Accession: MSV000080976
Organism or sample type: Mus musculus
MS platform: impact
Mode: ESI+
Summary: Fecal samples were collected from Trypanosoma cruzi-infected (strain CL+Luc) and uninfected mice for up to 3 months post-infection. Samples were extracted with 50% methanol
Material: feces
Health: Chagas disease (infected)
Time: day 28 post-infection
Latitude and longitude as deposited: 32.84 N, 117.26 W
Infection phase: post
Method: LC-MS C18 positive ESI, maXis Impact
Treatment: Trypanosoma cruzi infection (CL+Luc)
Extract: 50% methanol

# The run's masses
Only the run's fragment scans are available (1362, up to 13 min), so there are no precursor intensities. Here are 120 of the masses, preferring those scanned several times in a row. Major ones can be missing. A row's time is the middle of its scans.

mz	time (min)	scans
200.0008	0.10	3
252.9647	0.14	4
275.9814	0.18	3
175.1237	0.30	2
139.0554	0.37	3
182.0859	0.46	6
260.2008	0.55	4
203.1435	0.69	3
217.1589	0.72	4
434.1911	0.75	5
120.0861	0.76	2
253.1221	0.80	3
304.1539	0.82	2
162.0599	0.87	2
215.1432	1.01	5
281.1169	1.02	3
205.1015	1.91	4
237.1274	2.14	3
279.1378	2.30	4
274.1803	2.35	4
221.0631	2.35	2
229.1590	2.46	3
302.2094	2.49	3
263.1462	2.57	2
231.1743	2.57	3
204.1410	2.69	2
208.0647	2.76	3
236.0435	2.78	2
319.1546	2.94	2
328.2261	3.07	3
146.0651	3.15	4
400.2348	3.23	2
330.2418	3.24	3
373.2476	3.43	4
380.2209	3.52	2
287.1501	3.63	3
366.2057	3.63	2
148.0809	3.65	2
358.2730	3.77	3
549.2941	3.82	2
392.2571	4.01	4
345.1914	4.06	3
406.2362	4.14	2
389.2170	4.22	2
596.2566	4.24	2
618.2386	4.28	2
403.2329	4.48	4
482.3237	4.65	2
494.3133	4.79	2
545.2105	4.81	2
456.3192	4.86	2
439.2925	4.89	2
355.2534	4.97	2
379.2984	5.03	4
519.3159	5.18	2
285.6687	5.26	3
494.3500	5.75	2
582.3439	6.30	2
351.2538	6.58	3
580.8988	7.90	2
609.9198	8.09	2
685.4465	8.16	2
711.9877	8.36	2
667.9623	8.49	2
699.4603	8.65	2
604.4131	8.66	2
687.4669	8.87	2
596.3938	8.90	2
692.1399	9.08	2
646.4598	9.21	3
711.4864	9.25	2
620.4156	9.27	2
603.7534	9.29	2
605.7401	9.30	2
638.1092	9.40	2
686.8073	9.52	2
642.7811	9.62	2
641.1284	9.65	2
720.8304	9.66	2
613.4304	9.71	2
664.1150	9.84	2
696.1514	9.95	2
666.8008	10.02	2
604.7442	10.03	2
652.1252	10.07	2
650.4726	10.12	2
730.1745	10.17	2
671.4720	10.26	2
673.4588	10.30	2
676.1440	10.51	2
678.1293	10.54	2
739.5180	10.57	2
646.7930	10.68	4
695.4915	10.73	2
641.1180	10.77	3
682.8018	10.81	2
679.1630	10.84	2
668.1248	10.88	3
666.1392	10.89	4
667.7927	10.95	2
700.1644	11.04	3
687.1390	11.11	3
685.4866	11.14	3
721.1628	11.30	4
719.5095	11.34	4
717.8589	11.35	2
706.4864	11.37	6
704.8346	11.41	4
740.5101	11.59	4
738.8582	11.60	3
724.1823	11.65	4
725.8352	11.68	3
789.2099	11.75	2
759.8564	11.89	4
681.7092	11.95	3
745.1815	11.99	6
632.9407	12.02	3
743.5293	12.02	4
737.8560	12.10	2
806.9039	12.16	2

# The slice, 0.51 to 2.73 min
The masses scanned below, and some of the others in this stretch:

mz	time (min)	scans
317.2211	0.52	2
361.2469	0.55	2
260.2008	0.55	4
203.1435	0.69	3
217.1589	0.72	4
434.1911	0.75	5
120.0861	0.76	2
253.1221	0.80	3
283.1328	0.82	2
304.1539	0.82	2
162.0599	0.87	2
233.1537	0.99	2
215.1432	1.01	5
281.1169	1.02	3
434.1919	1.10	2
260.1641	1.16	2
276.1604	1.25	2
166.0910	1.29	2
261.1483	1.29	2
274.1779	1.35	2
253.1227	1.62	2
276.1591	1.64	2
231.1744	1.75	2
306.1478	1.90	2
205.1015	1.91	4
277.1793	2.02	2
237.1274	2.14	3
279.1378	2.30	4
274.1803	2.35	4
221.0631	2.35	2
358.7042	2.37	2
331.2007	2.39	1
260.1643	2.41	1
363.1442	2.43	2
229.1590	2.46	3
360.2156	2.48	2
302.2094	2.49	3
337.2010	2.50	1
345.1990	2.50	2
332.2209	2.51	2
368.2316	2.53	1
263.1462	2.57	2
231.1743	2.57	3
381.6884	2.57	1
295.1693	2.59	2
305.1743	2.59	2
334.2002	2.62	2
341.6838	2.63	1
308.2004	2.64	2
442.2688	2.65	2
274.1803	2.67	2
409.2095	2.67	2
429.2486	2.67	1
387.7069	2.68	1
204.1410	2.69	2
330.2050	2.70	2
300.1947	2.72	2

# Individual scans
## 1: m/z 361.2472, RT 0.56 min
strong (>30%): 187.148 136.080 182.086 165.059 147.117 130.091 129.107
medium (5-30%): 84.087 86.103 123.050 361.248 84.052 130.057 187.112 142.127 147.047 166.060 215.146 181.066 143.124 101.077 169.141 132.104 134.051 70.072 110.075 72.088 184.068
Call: Composition C16H33N4O5+; not identified further. A better scan would help confirm this.

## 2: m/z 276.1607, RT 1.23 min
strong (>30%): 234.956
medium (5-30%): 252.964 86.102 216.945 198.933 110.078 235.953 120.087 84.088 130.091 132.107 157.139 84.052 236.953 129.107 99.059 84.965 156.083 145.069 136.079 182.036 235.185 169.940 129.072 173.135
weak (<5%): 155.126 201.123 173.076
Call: By mass alone: 156.083 C11H10N+, 129.072 C10H9+.

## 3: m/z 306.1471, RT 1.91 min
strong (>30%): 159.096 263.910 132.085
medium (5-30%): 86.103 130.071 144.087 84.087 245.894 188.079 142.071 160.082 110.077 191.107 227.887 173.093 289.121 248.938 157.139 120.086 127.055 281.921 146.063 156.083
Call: By mass alone: 156.083 C11H10N+, 127.055 C10H7+.

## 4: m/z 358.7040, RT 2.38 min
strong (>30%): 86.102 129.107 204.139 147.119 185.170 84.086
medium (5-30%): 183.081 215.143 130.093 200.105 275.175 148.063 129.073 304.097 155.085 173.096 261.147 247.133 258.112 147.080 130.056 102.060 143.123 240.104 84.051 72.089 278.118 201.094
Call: By mass alone: 147.119 C11H15+.

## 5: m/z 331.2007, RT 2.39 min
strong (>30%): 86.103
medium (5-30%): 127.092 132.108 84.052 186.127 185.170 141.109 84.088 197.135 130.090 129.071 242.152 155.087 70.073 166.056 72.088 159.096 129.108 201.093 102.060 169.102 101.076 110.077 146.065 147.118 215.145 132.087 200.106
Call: By mass alone: 155.087 C12H11+, 147.118 C11H15+, 129.071 C10H9+.

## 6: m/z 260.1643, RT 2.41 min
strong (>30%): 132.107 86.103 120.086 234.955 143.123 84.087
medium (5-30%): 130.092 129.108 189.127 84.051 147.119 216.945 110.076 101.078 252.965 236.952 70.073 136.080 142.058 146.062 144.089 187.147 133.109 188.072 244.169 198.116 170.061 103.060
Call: Ion formula probably C11H22N3O4+. A better scan would help confirm this. Some main peaks are unassigned, so the spectrum may be mixed.

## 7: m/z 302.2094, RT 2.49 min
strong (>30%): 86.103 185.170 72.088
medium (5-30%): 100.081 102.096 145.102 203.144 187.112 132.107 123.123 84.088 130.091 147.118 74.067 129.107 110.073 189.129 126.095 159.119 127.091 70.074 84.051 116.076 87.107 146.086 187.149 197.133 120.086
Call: By mass alone: 147.118 C11H15+, 145.102 C11H13+.

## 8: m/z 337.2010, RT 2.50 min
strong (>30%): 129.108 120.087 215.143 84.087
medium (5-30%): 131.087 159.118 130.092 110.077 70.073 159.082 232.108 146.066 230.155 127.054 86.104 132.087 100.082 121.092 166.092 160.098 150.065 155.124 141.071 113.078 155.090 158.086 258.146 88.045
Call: By mass alone: 159.118 C12H15+, 141.071 C11H9+, 131.087 C10H11+.

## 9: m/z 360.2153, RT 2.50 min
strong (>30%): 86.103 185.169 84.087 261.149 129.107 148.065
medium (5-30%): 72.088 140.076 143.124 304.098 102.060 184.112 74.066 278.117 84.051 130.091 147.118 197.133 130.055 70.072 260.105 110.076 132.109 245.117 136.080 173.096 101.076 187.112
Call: Ion formula probably C16H30N3O6+. A better scan would help confirm this. Some main peaks are unassigned, so the spectrum may be mixed.

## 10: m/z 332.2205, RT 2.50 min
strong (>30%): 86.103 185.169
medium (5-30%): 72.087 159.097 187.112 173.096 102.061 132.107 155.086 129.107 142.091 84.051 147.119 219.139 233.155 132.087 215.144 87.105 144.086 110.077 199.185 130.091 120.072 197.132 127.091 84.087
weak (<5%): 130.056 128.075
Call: Ion formula probably C15H30N3O5+. Some main peaks are unassigned, so the spectrum may be mixed.

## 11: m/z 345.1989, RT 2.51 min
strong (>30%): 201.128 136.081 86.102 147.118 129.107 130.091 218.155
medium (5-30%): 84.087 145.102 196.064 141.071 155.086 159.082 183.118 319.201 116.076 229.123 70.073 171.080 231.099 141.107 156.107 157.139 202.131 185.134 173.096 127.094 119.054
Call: By mass alone: 155.086 C12H11+, 147.118 C11H15+, 145.102 C11H13+, 141.071 C11H9+.

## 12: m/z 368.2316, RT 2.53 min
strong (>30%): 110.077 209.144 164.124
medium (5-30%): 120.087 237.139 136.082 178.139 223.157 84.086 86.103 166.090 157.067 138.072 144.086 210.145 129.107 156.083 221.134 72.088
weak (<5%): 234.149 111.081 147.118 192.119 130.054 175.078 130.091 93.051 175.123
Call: Composition C17H30N5O4+; not identified further. Some main peaks are unassigned, so the spectrum may be mixed.

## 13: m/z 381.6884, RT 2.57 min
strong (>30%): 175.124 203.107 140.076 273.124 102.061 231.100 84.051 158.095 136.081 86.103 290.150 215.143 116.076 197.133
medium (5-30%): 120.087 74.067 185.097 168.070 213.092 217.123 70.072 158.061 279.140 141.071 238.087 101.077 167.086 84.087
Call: By mass alone: 141.071 C11H9+.

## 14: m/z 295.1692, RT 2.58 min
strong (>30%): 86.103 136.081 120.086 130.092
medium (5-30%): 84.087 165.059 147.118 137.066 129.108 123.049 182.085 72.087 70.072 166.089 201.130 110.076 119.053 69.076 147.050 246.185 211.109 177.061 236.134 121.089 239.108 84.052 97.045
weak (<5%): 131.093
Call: Ion formula probably C15H23N2O4+. A better scan would help confirm this. Some main peaks are unassigned, so the spectrum may be mixed.

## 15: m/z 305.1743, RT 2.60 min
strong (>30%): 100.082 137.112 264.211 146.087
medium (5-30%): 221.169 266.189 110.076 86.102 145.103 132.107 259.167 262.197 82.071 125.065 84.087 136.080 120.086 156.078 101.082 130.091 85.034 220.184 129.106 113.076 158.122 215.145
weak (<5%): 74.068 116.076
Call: Ion formula probably C13H25N2O6+. A better scan would help confirm this. Some main peaks are unassigned, so the spectrum may be mixed.

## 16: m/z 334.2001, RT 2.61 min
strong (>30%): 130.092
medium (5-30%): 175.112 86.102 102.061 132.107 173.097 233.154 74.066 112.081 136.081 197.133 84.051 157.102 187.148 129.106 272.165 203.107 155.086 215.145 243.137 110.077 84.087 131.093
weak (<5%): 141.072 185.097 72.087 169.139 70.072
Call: By mass alone: 157.102 C12H13+, 155.086 C12H11+.

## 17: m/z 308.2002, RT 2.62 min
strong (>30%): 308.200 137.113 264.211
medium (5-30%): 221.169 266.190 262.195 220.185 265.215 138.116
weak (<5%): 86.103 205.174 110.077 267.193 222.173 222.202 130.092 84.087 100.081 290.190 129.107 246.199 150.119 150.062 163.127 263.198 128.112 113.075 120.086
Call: Ion formula probably C16H26N3O3+. A better scan would help confirm this.

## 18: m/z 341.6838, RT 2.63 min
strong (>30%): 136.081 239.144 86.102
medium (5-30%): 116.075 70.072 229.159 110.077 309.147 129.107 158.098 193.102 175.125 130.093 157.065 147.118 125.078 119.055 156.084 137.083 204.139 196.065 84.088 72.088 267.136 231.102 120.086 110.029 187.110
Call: Unknown.

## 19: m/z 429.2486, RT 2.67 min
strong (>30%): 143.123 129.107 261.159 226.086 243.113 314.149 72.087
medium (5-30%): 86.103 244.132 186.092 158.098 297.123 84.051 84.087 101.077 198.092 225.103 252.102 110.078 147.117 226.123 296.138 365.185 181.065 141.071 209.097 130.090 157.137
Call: By mass alone: 158.098 C11H12N+, 141.071 C11H9+.

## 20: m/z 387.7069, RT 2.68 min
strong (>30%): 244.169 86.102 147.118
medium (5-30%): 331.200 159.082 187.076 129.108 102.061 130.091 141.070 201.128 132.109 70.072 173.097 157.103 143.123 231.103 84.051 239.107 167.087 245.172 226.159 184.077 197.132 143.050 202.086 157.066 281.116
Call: By mass alone: 147.118 C11H15+.

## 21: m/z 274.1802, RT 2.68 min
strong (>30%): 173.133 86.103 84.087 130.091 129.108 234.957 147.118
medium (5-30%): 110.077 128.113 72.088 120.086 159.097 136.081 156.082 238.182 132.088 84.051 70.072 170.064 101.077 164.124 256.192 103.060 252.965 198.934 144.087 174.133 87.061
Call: By mass alone: 156.082 C11H10N+, 147.118 C11H15+.

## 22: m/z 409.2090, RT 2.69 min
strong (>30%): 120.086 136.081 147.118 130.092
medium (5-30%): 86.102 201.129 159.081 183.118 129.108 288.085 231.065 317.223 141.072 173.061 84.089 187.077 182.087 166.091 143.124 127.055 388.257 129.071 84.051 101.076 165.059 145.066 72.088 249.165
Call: By mass alone: 147.118 C11H15+, 141.072 C11H9+, 129.071 C10H9+, 127.055 C10H7+.

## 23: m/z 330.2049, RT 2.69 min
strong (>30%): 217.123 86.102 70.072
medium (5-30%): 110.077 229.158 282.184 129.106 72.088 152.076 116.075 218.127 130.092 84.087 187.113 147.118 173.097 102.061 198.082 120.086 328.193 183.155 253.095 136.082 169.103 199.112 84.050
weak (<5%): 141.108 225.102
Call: Ion C15H28N3O5+, likely [M+H]+ of C15H27N3O5; structure open.
Fragment ions: m/z 147.118 C11H15+; m/z 169.103 C13H13+; m/z 173.097 C12H13O+; m/z 187.113 C13H15O+; m/z 199.112 C14H15O+; m/z 217.123 C14H17O2+; m/z 282.184 C14H24N3O3+
Structure candidates for C15H27N3O5 [M+H]+, most likely first: 0.06 Ile-Pro-Thr, CCC(C)C(N)C(=O)N1CCCC1C(=O)NC(C(=O)O)C(C)O; 0.04 Ile-Thr-Pro, CCC(C)C(N)C(=O)NC(C(=O)N1CCCC1C(=O)O)C(C)O; 0.04 Leu-Pro-Thr, CC(C)CC(N)C(=O)N1CCCC1C(=O)NC(C(=O)O)C(C)O; 0.86 not listed

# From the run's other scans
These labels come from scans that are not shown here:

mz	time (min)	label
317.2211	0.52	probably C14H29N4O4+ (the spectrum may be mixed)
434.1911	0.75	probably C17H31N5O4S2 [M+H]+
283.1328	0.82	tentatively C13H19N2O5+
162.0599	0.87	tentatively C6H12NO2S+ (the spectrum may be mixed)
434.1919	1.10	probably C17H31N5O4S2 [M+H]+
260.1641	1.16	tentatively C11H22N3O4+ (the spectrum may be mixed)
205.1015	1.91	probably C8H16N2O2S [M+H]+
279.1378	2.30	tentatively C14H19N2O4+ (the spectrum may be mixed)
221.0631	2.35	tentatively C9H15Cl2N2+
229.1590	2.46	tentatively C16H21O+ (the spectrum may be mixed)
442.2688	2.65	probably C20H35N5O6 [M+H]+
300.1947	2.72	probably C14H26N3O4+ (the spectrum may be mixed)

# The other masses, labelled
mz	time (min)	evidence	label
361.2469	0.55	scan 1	probably C16H33N4O5+
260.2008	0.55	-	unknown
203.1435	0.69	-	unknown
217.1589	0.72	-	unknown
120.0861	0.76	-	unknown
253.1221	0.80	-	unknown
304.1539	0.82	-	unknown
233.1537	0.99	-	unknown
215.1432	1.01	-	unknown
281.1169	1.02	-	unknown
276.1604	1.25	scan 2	unknown
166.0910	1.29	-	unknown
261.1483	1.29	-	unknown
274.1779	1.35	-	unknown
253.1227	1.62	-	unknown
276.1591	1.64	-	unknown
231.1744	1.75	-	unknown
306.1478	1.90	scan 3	unknown
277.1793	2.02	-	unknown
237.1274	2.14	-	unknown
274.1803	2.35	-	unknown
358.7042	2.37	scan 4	unknown
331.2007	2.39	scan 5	unknown
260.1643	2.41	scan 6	tentatively C11H22N3O4+ (the spectrum may be mixed)
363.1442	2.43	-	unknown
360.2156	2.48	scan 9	tentatively C16H30N3O6+ (the spectrum may be mixed)
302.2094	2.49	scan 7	unknown
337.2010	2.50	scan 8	unknown
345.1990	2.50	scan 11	unknown
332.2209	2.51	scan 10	tentatively C15H30N3O5+ (the spectrum may be mixed)
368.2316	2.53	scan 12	probably C17H30N5O4+ (the spectrum may be mixed)
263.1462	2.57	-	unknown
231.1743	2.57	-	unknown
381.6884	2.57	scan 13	unknown
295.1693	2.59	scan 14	tentatively C15H23N2O4+ (the spectrum may be mixed)
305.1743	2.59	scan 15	tentatively C13H25N2O6+ (the spectrum may be mixed)
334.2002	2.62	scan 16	unknown
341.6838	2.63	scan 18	unknown
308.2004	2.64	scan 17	tentatively C16H26N3O3+
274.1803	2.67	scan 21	unknown
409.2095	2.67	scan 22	unknown
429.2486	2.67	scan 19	unknown
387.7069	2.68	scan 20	unknown
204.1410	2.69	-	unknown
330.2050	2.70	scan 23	probably C15H27N3O5 [M+H]+